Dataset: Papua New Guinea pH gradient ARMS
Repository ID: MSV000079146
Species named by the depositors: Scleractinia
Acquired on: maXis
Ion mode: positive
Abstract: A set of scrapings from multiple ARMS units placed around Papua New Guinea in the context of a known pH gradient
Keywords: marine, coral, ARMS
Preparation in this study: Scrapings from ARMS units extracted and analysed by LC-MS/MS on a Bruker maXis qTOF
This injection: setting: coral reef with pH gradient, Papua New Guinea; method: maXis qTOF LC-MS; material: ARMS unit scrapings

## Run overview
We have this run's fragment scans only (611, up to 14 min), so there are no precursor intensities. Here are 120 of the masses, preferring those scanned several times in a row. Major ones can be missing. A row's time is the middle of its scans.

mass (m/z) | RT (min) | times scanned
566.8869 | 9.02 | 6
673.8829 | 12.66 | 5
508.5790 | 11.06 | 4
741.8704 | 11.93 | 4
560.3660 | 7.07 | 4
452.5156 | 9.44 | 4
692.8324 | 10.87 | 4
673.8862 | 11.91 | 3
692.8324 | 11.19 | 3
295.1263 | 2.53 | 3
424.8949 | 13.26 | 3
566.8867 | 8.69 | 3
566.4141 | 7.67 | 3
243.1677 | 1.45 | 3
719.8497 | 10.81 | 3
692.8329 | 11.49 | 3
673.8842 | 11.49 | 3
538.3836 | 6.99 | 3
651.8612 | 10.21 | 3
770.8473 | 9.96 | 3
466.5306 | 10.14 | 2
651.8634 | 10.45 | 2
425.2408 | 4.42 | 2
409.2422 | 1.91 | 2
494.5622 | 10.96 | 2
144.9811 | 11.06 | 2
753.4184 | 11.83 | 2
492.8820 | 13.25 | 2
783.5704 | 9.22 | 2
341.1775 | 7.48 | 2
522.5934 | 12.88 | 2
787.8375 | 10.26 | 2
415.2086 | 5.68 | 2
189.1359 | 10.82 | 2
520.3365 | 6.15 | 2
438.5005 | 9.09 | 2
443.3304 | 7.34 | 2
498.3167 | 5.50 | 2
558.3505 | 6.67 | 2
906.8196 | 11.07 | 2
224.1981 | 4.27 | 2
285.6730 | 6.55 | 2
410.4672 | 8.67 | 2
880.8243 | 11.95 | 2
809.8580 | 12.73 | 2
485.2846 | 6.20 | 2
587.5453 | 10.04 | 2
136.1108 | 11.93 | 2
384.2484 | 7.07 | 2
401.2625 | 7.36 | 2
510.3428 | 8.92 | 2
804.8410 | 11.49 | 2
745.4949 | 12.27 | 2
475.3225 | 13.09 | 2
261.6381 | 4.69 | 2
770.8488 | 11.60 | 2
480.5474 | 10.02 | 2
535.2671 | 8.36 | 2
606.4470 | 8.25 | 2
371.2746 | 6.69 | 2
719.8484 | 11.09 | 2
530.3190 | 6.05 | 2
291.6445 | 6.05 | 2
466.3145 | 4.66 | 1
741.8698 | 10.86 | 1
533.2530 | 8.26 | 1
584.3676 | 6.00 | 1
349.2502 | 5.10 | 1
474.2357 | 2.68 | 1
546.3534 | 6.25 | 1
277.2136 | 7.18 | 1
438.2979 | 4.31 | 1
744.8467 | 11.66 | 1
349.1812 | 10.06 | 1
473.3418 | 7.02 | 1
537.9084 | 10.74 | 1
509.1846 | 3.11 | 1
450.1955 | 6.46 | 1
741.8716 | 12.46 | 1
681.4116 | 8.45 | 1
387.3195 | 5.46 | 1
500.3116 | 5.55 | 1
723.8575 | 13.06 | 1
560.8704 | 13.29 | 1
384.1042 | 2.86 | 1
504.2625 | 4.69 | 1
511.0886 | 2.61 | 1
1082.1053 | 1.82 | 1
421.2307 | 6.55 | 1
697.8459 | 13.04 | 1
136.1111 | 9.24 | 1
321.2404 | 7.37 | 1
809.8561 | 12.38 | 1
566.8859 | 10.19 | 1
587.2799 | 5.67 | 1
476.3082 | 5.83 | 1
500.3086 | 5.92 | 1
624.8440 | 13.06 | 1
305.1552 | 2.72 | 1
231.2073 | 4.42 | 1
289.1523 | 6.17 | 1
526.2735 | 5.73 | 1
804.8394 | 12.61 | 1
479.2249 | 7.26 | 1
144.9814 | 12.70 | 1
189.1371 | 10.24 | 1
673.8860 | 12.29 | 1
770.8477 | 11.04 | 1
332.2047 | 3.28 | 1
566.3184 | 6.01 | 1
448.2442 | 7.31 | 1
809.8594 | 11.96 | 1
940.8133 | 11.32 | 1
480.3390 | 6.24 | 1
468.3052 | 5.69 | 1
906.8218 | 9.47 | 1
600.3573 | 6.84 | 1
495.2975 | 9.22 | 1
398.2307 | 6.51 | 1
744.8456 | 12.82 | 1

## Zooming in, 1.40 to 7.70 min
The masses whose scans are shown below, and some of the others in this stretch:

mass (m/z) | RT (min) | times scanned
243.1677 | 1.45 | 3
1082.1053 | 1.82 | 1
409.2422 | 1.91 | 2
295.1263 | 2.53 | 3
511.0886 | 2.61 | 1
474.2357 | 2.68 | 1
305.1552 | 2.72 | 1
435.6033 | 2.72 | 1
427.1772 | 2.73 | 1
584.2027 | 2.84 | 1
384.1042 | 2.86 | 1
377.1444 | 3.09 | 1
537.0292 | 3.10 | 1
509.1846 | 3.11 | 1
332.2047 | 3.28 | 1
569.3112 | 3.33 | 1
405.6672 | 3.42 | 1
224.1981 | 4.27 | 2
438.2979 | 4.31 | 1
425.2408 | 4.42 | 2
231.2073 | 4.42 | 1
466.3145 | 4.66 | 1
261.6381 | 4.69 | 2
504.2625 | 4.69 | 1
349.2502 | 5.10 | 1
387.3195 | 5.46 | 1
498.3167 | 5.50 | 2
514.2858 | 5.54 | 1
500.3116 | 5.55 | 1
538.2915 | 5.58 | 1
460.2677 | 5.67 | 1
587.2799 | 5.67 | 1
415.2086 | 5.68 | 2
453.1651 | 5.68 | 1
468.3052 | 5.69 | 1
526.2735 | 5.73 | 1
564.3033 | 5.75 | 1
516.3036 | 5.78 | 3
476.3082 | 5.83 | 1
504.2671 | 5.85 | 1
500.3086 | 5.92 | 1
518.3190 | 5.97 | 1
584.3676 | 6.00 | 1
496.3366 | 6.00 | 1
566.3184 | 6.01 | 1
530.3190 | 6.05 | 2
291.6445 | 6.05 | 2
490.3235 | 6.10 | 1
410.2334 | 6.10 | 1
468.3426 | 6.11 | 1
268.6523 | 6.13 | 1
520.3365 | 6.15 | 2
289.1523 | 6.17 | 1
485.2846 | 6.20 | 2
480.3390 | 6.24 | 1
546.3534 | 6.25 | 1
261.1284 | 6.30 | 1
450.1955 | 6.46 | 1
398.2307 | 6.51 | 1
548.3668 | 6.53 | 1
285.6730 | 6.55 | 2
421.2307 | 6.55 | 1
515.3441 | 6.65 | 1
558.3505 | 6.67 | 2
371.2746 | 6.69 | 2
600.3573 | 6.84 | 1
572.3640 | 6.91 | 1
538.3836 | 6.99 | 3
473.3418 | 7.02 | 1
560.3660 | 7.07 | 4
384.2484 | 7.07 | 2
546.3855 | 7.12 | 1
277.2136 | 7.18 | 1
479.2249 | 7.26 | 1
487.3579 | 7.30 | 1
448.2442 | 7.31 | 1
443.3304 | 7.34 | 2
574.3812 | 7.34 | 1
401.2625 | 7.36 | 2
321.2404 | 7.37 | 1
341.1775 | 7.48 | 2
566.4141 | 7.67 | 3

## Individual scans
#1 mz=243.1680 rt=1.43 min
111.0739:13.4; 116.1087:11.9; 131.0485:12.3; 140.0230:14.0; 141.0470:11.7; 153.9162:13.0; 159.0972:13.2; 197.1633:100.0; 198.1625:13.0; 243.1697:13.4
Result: Ion formula probably C12H23N2O3+. A better scan would help confirm this.
Fragment ions:
  243.1697 C12H23N2O3+ (precursor)
  197.1633 C11H21N2O+ (loss of CH2O2)
  131.0485 C9H7O+

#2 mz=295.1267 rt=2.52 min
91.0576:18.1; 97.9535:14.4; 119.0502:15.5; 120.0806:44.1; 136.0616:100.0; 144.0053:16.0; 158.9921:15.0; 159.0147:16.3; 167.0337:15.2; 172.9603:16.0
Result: Ion C14H19N2O5+, likely [M+H]+ of C14H18N2O5; structure open. A better scan would help confirm this.
Fragment ions:
  167.0337 C8H7O4+
  136.0616 C4H10NO4+
  120.0806 C8H10N+
  119.0502 C8H7O+
Chance of each structure for C14H18N2O5 [M+H]+:
  0.40 Glutamylphenylalanine, NC(CCC(=O)NC(Cc1ccccc1)C(=O)O)C(=O)O
  0.60 something else

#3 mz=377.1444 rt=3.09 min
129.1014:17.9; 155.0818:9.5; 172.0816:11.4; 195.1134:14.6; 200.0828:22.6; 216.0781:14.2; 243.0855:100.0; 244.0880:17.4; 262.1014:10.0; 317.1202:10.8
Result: Tentatively Riboflavin, Cc1cc2nc3c(=O)[nH]c(=O)nc-3n(CC(O)C(O)C(O)CO)c2cc1C (C17H20N4O6, [M+H]+). Likely class: Pteridines and derivatives.
Fragment ions:
  317.1202 C15H17N4O4+ (loss of C2H4O2)
  262.1014 C9H16N3O6+
  195.1134 C10H15N2O2+
  155.0818 C7H11N2O2+
  129.1014 C6H13N2O+
Chance of each structure for C17H20N4O6 [M+H]+:
  0.65 Riboflavin, Cc1cc2nc3c(=O)[nH]c(=O)nc-3n(CC(O)C(O)C(O)CO)c2cc1C
  0.06 Cc1cc2nc3[nH]c(=O)n(CC(O)C(O)C(O)CO)c(=O)c3nc2cc1C
  0.04 Cc1cc2nc(-c3nnco3)c(=O)n(CC(O)C(O)C(O)CO)c2cc1C
  0.03 Cc1ccc2c(nc3c(=O)[nH]c(=O)nc-3n2CC(O)C(O)C(O)CO)c1C
  0.22 something else

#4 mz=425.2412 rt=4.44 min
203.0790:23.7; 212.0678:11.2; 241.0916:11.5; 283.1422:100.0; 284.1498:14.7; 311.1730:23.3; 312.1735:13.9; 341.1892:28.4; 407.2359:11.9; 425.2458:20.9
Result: Ion C25H33N2O4+, likely [M+H]+ of C25H32N2O4; structure open. A better scan would help confirm this.
Fragment ions:
  425.2458 C25H33N2O4+ (precursor)
  407.2359 C25H31N2O3+ (loss of H2O)
  312.1735 C23H22N+
  311.1730 C19H23N2O2+
  283.1422 C17H19N2O2+
  212.0678 C13H10NO2+
  203.0790 C11H11N2O2+

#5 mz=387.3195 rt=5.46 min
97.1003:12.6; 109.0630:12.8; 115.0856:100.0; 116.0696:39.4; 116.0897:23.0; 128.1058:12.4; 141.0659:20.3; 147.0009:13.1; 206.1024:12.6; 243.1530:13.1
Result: Ion formula probably C21H43N2O4+. A better scan would help confirm this.
Fragment ions:
  141.0659 C6H9N2O2+
  128.1058 C7H14NO+
  116.0696 C5H10NO2+
  115.0856 C5H11N2O+
  109.0630 C7H9O+
  97.1003 C7H13+
Chance of each structure for C21H42N2O4 [M+H]+:
  0.08 CCCCCCCCCCCCCC(O)CC(=O)NCCCC(N)C(=O)O (in silico)
  0.92 something else

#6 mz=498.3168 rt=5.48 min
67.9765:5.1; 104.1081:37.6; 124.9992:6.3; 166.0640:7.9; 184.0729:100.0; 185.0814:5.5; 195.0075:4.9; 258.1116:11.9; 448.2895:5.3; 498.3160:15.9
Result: Ion formula probably C23H49NO8P+. A better scan would help confirm this.
Fragment ions:
  498.3160 C23H49NO8P+ (precursor)
  185.0814 C9H13O4+
  184.0729 C5H15NO4P+
  124.9992 C2H6O4P+
  104.1081 C5H14NO+

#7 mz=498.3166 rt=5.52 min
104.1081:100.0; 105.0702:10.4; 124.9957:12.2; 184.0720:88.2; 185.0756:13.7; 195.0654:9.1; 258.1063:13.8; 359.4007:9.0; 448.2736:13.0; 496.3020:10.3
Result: Ion formula probably C23H49NO8P+.
Fragment ions:
  195.0654 C10H11O4+
  184.0720 C5H15NO4P+
  105.0702 C8H9+
  104.1081 C5H14NO+

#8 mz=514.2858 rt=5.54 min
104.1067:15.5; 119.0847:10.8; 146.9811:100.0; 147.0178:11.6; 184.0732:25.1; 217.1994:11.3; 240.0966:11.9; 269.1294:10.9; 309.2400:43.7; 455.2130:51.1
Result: Tentatively the lipid LPC 16:2 (C24H46NO7P, [M+Na]+). A better scan would help confirm this.
Fragment ions:
  455.2130 C21H37NaO7P+ (loss of C3H9N)
  147.0178 C3H9NaO3P+
  146.9811 C2H5NaO4P+
  119.0847 C9H11+
  104.1067 C5H14NO+

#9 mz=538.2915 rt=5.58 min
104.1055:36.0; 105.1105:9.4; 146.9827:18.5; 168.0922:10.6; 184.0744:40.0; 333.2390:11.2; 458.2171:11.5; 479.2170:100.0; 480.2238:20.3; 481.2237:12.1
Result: Tentatively the lipid LPC 18:4 (C26H46NO7P, [M+Na]+). Another ion of the same compound would help confirm this.
Fragment ions:
  479.2170 C23H37NaO7P+ (loss of C3H9N)
  104.1055 C5H14NO+

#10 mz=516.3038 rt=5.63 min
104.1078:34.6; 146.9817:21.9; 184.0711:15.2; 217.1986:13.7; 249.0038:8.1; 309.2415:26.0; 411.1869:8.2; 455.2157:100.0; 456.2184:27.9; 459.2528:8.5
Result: Ion formula probably C26H47NO7P+. A better scan would help confirm this. Much of the strong signal is not assigned to this ion.

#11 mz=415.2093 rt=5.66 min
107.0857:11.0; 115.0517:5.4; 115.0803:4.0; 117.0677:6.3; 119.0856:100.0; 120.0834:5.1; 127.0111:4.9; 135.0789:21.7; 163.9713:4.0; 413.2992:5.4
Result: Ion formula probably C24H31O6+.
Fragment ions:
  135.0789 C9H11O+
  119.0856 C9H11+
  117.0677 C9H9+
  107.0857 C8H11+

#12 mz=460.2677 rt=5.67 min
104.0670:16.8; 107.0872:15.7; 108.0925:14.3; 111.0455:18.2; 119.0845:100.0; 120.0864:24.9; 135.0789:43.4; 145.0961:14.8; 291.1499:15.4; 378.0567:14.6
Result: Ion formula probably C26H38NO6+.

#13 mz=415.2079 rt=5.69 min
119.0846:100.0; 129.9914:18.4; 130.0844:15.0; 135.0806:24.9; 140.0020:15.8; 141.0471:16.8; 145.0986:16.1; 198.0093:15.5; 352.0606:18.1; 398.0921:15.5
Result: Ion formula probably C24H31O6+. A better scan would help confirm this. Much of the strong signal is not assigned to this ion.

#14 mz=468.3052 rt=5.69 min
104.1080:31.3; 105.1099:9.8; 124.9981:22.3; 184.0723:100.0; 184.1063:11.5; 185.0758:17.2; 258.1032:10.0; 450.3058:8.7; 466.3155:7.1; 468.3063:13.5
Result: Ion formula probably C22H47NO7P+.
Fragment ions:
  468.3063 C22H47NO7P+ (precursor)
  184.0723 C5H15NO4P+
  124.9981 C2H6O4P+
  104.1080 C5H14NO+

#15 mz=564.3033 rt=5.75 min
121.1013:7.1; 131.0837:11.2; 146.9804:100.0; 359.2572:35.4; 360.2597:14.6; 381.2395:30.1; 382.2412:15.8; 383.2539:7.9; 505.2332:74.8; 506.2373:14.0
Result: Probably LPC 20:5, C28H48NO7P, as [M+Na]+.
Fragment ions:
  505.2332 C25H39NaO7P+ (loss of C3H9N)
  146.9804 C2H5NaO4P+
  121.1013 C9H13+

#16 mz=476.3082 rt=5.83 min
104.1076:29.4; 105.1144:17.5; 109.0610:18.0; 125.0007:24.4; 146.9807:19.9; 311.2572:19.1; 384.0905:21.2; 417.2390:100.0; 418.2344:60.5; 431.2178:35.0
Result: Tentatively the lipid LPC O-14:0 (C22H48NO6P, [M+Na]+). A better scan would help confirm this.
Fragment ions:
  418.2344 C18H38NNaO6P+ (loss of C4H10)
  417.2390 C19H39NaO6P+ (loss of C3H9N)
  146.9807 C2H5NaO4P+
  109.0610 C5H10NaO+
  104.1076 C5H14NO+

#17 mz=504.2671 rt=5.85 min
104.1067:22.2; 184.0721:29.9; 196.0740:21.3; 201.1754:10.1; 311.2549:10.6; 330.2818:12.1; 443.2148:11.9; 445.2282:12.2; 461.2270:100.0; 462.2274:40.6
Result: Ion formula probably C22H44NNaO8P+. A better scan would help confirm this.
Fragment ions:
  461.2270 C20H39NaO8P+ (loss of C2H5N)
  445.2282 C20H39NaO7P+ (loss of C2H5NO)
  443.2148 C20H37NaO7P+ (loss of C2H7NO)
  104.1067 C5H14NO+

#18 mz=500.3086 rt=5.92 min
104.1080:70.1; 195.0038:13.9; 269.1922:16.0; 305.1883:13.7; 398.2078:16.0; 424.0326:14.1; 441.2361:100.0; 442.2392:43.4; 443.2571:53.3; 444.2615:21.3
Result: Ion formula probably C24H48NNaO6P+. Another ion of the same compound would help confirm this.
Fragment ions:
  441.2361 C21H39NaO6P+ (loss of C3H9N)
  398.2078 C18H34NNaO5P+
  305.1883 C15H30O4P+
  269.1922 C19H25O+
  104.1080 C5H14NO+

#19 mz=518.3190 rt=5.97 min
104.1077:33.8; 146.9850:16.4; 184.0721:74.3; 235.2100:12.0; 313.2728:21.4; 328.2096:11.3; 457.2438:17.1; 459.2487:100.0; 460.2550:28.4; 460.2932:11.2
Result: Tentatively the lipid LPC 16:0 (C24H50NO7P, [M+Na]+).
Fragment ions:
  459.2487 C21H41NaO7P+ (loss of C3H9N)
  313.2728 C19H37O3+
  146.9850 C4H4O4P+
  104.1077 C5H14NO+

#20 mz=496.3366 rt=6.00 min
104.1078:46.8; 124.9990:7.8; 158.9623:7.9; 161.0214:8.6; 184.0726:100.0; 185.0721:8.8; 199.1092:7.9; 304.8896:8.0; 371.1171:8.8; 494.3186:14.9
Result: Appears at about the same time as scan 19, and the two masses fit one molecule, C24H50NO7P, as [M+Na]+ there and [M+H]+ here. That would make the ion C24H51NO7P+.
Fragment ions:
  184.0726 C5H15NO4P+
  124.9990 C2H6O4P+
  104.1078 C5H14NO+

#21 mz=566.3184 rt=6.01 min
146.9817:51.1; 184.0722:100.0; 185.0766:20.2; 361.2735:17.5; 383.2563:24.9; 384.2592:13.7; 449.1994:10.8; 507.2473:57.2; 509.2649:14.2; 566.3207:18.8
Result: Ion formula probably C28H50NNaO7P+. A better scan would help confirm this.
Fragment ions:
  566.3207 C28H50NNaO7P+ (precursor)
  509.2649 C25H43NaO7P+ (loss of C3H7N)
  507.2473 C25H41NaO7P+ (loss of C3H9N)
  384.2592 C19H40NNaO3P+
  146.9817 C2H5NaO4P+

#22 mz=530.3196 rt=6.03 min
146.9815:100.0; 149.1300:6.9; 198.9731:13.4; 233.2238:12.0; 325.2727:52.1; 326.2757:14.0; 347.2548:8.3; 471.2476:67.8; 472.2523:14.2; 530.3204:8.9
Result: Probably LPC 17:1, C25H50NO7P, as [M+Na]+.
Fragment ions:
  530.3204 C25H50NNaO7P+ (precursor)
  471.2476 C22H41NaO7P+ (loss of C3H9N)
  146.9815 C2H5NaO4P+

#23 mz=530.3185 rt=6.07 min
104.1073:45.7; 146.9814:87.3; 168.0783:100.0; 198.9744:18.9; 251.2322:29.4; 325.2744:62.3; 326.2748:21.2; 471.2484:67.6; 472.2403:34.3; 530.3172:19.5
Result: Probably LPC 17:1, C25H50NO7P, as [M+Na]+. A better scan would help confirm this.
Fragment ions:
  530.3172 C25H50NNaO7P+ (precursor)
  472.2403 C21H40NNaO7P+ (loss of C4H10)
  471.2484 C22H41NaO7P+ (loss of C3H9N)
  325.2744 C20H37O3+
  251.2322 C15H32NaO+
  146.9814 C2H5NaO4P+
  104.1073 C5H14NO+

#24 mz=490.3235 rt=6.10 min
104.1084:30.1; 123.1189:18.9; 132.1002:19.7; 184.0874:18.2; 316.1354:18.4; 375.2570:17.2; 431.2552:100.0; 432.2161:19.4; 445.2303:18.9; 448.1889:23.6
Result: Ion formula probably C23H50NNaO6P+. A better scan would help confirm this.

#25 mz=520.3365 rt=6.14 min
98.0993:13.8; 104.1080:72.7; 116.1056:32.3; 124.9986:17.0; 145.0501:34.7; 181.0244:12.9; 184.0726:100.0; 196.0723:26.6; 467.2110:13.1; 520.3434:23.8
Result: Tentatively the lipid LPC 18:2 (C26H50NO7P, [M+H]+).
Fragment ions:
  520.3434 C26H51NO7P+ (precursor)
  196.0723 C6H15NO4P+
  184.0726 C5H15NO4P+
  181.0244 C5H10O5P+
  145.0501 C6H9O4+
  124.9986 C2H6O4P+
  116.1056 C6H14NO+
  104.1080 C5H14NO+

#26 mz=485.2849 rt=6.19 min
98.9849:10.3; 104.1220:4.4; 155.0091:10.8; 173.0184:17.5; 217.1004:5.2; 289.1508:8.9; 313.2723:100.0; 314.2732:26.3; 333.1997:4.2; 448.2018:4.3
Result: Probably LPG 16:0, C22H45O9P, as [M+H]+.
Fragment ions:
  313.2723 C19H37O3+
  173.0184 C3H10O6P+
  155.0091 C3H8O5P+
  98.9849 H4O4P+

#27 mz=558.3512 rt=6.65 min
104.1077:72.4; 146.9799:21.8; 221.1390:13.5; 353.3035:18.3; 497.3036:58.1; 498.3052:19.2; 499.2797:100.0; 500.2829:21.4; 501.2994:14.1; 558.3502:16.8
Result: Probably LPC 19:1, C27H54NO7P, as [M+Na]+.
Fragment ions:
  558.3502 C27H54NNaO7P+ (precursor)
  501.2994 C24H47NaO7P+ (loss of C3H7N)
  499.2797 C24H45NaO7P+ (loss of C3H9N)
  497.3036 C25H47NaO6P+ (loss of C2H7NO)
  146.9799 C2H5NaO4P+
  104.1077 C5H14NO+

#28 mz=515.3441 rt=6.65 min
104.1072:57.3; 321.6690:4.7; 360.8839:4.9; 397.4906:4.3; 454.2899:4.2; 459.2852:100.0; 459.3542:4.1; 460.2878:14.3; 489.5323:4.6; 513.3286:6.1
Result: Ion formula probably C26H53NaO6P+. Another ion of the same compound would help confirm this.
Fragment ions:
  459.2852 C22H45NaO6P+ (loss of C4H8)

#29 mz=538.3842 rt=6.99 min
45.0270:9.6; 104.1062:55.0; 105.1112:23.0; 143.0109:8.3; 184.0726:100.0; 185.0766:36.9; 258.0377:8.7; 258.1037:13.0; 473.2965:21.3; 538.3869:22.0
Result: Tentatively the lipid LPC 19:0 (C27H56NO7P, [M+H]+).
Fragment ions:
  538.3869 C27H57NO7P+ (precursor)
  184.0726 C5H15NO4P+
  104.1062 C5H14NO+

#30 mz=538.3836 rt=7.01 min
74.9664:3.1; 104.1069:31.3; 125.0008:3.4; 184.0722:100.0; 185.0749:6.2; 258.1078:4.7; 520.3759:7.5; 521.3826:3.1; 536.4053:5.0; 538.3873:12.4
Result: Probably PC O-19:0, C27H56NO7P, as [M+H]+.
Fragment ions:
  538.3873 C27H57NO7P+ (precursor)
  520.3759 C27H55NO6P+ (loss of H2O)
  258.1078 C8H21NO6P+
  184.0722 C5H15NO4P+
  104.1069 C5H14NO+

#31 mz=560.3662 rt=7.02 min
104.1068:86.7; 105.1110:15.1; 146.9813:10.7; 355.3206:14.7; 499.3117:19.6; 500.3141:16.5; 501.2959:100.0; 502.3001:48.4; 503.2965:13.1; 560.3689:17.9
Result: Elutes with scan 30, and together they fit one molecule, C27H56NO7P, as [M+H]+ there and [M+Na]+ here. Tentatively the lipid LPC 19:0 (C27H56NO7P, [M+Na]+).
Fragment ions:
  560.3689 C27H56NNaO7P+ (precursor)
  501.2959 C24H47NaO7P+ (loss of C3H9N)
  500.3141 C24H48NNaO6P+ (loss of C3H8O)
  499.3117 C25H49NaO6P+ (loss of C2H7NO)
  355.3206 C22H43O3+
  146.9813 C2H5NaO4P+
  104.1068 C5H14NO+

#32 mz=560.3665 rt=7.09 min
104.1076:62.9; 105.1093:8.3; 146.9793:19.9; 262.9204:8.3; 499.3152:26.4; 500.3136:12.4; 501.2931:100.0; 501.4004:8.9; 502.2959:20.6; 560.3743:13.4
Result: Comes out with scan 30, and the two masses fit one molecule, C27H56NO7P, as [M+H]+ there and [M+Na]+ here. Tentatively the lipid LPC 19:0 (C27H56NO7P, [M+Na]+).
Fragment ions:
  501.2931 C24H47NaO7P+ (loss of C3H9N)
  500.3136 C24H48NNaO6P+ (loss of C3H8O)
  499.3152 C25H49NaO6P+ (loss of C2H7NO)
  104.1076 C5H14NO+

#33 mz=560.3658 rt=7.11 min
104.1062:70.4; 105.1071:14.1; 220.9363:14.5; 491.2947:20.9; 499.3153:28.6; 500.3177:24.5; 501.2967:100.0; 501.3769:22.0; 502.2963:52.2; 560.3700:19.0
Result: Appears at about the same time as scan 30, and the two masses fit one molecule, C27H56NO7P, as [M+H]+ there and [M+Na]+ here. Tentatively the lipid LPC 19:0 (C27H56NO7P, [M+Na]+).
Fragment ions:
  560.3700 C27H56NNaO7P+ (precursor)
  501.2967 C24H47NaO7P+ (loss of C3H9N)
  499.3153 C25H49NaO6P+ (loss of C2H7NO)
  104.1062 C5H14NO+

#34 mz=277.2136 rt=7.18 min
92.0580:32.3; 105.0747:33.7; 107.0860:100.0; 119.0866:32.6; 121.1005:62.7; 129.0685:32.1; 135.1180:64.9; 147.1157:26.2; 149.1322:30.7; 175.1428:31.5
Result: Ion formula probably C18H29O2+.
Fragment ions:
  149.1322 C11H17+
  147.1157 C11H15+
  135.1180 C10H15+
  129.0685 C10H9+
  121.1005 C9H13+
  119.0866 C9H11+
  107.0860 C8H11+

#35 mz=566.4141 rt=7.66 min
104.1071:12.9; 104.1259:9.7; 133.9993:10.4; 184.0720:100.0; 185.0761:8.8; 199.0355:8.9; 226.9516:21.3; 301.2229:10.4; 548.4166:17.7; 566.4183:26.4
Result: Tentatively the lipid LPC 21:0 (C29H60NO7P, [M+H]+). A better scan would help confirm this.
Fragment ions:
  566.4183 C29H61NO7P+ (precursor)
  199.0355 C5H12O6P+
  184.0720 C5H15NO4P+
  133.9993 C3H5NO3P+
  104.1071 C5H14NO+

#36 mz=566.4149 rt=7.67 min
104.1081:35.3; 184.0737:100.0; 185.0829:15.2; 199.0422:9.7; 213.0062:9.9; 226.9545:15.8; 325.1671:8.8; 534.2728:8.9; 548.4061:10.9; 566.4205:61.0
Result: Tentatively the lipid LPC 21:0 (C29H60NO7P, [M+H]+).
Fragment ions:
  566.4205 C29H61NO7P+ (precursor)
  548.4061 C29H59NO6P+ (loss of H2O)
  104.1081 C5H14NO+

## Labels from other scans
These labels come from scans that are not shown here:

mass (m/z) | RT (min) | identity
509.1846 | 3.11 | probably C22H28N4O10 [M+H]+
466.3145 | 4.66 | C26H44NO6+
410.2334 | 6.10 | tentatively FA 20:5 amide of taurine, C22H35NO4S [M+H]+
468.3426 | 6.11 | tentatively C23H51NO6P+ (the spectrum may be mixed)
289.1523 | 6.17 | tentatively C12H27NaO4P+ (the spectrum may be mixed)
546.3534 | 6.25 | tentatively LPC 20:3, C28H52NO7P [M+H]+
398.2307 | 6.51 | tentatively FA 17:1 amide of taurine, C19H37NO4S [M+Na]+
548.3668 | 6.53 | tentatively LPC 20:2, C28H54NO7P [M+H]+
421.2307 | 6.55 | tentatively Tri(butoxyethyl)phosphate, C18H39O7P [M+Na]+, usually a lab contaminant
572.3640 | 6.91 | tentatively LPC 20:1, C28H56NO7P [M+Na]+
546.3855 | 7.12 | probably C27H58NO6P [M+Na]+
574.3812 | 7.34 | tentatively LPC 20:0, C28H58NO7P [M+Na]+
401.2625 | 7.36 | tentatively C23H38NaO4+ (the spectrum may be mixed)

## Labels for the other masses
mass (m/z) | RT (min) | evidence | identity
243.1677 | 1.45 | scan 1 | tentatively C12H23N2O3+
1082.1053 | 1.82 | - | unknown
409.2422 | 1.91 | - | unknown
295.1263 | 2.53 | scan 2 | probably C14H18N2O5 [M+H]+
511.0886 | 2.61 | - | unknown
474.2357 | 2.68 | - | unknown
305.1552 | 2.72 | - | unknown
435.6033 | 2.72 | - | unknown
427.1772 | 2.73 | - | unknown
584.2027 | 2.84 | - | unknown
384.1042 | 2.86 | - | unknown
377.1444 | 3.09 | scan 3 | tentatively Riboflavin, C17H20N4O6 [M+H]+
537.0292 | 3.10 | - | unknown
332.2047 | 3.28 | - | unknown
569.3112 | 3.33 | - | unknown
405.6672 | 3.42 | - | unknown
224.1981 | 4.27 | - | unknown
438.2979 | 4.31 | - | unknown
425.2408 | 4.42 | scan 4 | probably C25H32N2O4 [M+H]+
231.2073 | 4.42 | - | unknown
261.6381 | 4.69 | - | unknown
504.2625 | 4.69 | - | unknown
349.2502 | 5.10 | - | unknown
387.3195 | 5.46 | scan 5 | tentatively C21H43N2O4+
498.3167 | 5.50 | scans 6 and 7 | tentatively C23H49NO8P+
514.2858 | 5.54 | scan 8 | tentatively LPC 16:2, C24H46NO7P [M+Na]+
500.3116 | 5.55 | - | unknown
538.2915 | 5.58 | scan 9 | tentatively LPC 18:4, C26H46NO7P [M+Na]+
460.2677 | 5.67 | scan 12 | tentatively C26H38NO6+
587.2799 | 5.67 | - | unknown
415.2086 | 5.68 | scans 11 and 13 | tentatively C24H31O6+
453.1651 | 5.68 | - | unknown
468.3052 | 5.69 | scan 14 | tentatively C22H47NO7P+
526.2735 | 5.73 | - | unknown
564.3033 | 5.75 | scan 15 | likely LPC 20:5, C28H48NO7P [M+Na]+
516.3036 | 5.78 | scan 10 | tentatively C26H47NO7P+ (the spectrum may be mixed)
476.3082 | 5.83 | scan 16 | tentatively LPC O-14:0, C22H48NO6P [M+Na]+
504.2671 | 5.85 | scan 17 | tentatively C22H44NNaO8P+
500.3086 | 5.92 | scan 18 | tentatively C24H48NNaO6P+
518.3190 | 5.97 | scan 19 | tentatively LPC 16:0, C24H50NO7P [M+Na]+
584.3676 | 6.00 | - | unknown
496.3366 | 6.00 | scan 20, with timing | probably [M+H]+ of the molecule that gives 518.3190 (tentatively LPC 16:0)
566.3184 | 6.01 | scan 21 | tentatively C28H50NNaO7P+
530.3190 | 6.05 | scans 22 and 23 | likely LPC 17:1, C25H50NO7P [M+Na]+
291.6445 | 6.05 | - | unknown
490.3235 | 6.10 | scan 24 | tentatively C23H50NNaO6P+
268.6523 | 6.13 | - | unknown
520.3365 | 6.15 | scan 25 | tentatively LPC 18:2, C26H50NO7P [M+H]+
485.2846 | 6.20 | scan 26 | likely LPG 16:0, C22H45O9P [M+H]+
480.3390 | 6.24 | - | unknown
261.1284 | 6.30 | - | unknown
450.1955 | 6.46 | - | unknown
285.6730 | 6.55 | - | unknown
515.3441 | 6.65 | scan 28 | tentatively C26H53NaO6P+
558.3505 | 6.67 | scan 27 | likely LPC 19:1, C27H54NO7P [M+Na]+
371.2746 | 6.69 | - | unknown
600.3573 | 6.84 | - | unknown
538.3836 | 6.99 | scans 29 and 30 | likely PC O-19:0, C27H56NO7P [M+H]+
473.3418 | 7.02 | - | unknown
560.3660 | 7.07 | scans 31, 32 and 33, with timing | probably [M+Na]+ of the molecule that gives 538.3836 (likely PC O-19:0)
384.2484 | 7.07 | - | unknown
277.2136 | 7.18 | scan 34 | tentatively C18H29O2+
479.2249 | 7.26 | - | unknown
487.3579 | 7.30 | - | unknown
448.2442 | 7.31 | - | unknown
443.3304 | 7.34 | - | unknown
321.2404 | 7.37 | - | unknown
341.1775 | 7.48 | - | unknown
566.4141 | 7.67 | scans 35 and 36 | tentatively LPC 21:0, C29H60NO7P [M+H]+

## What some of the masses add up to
- At 5.97 min, 2 masses probably come from one molecule, tentatively LPC 16:0 (C24H50NO7P): 518.3190 [M+Na]+ and 496.3366 [M+H]+.
- At 6.99 min, 2 masses probably come from one molecule, likely PC O-19:0 (C27H56NO7P): 538.3836 [M+H]+ and 560.3660 [M+Na]+.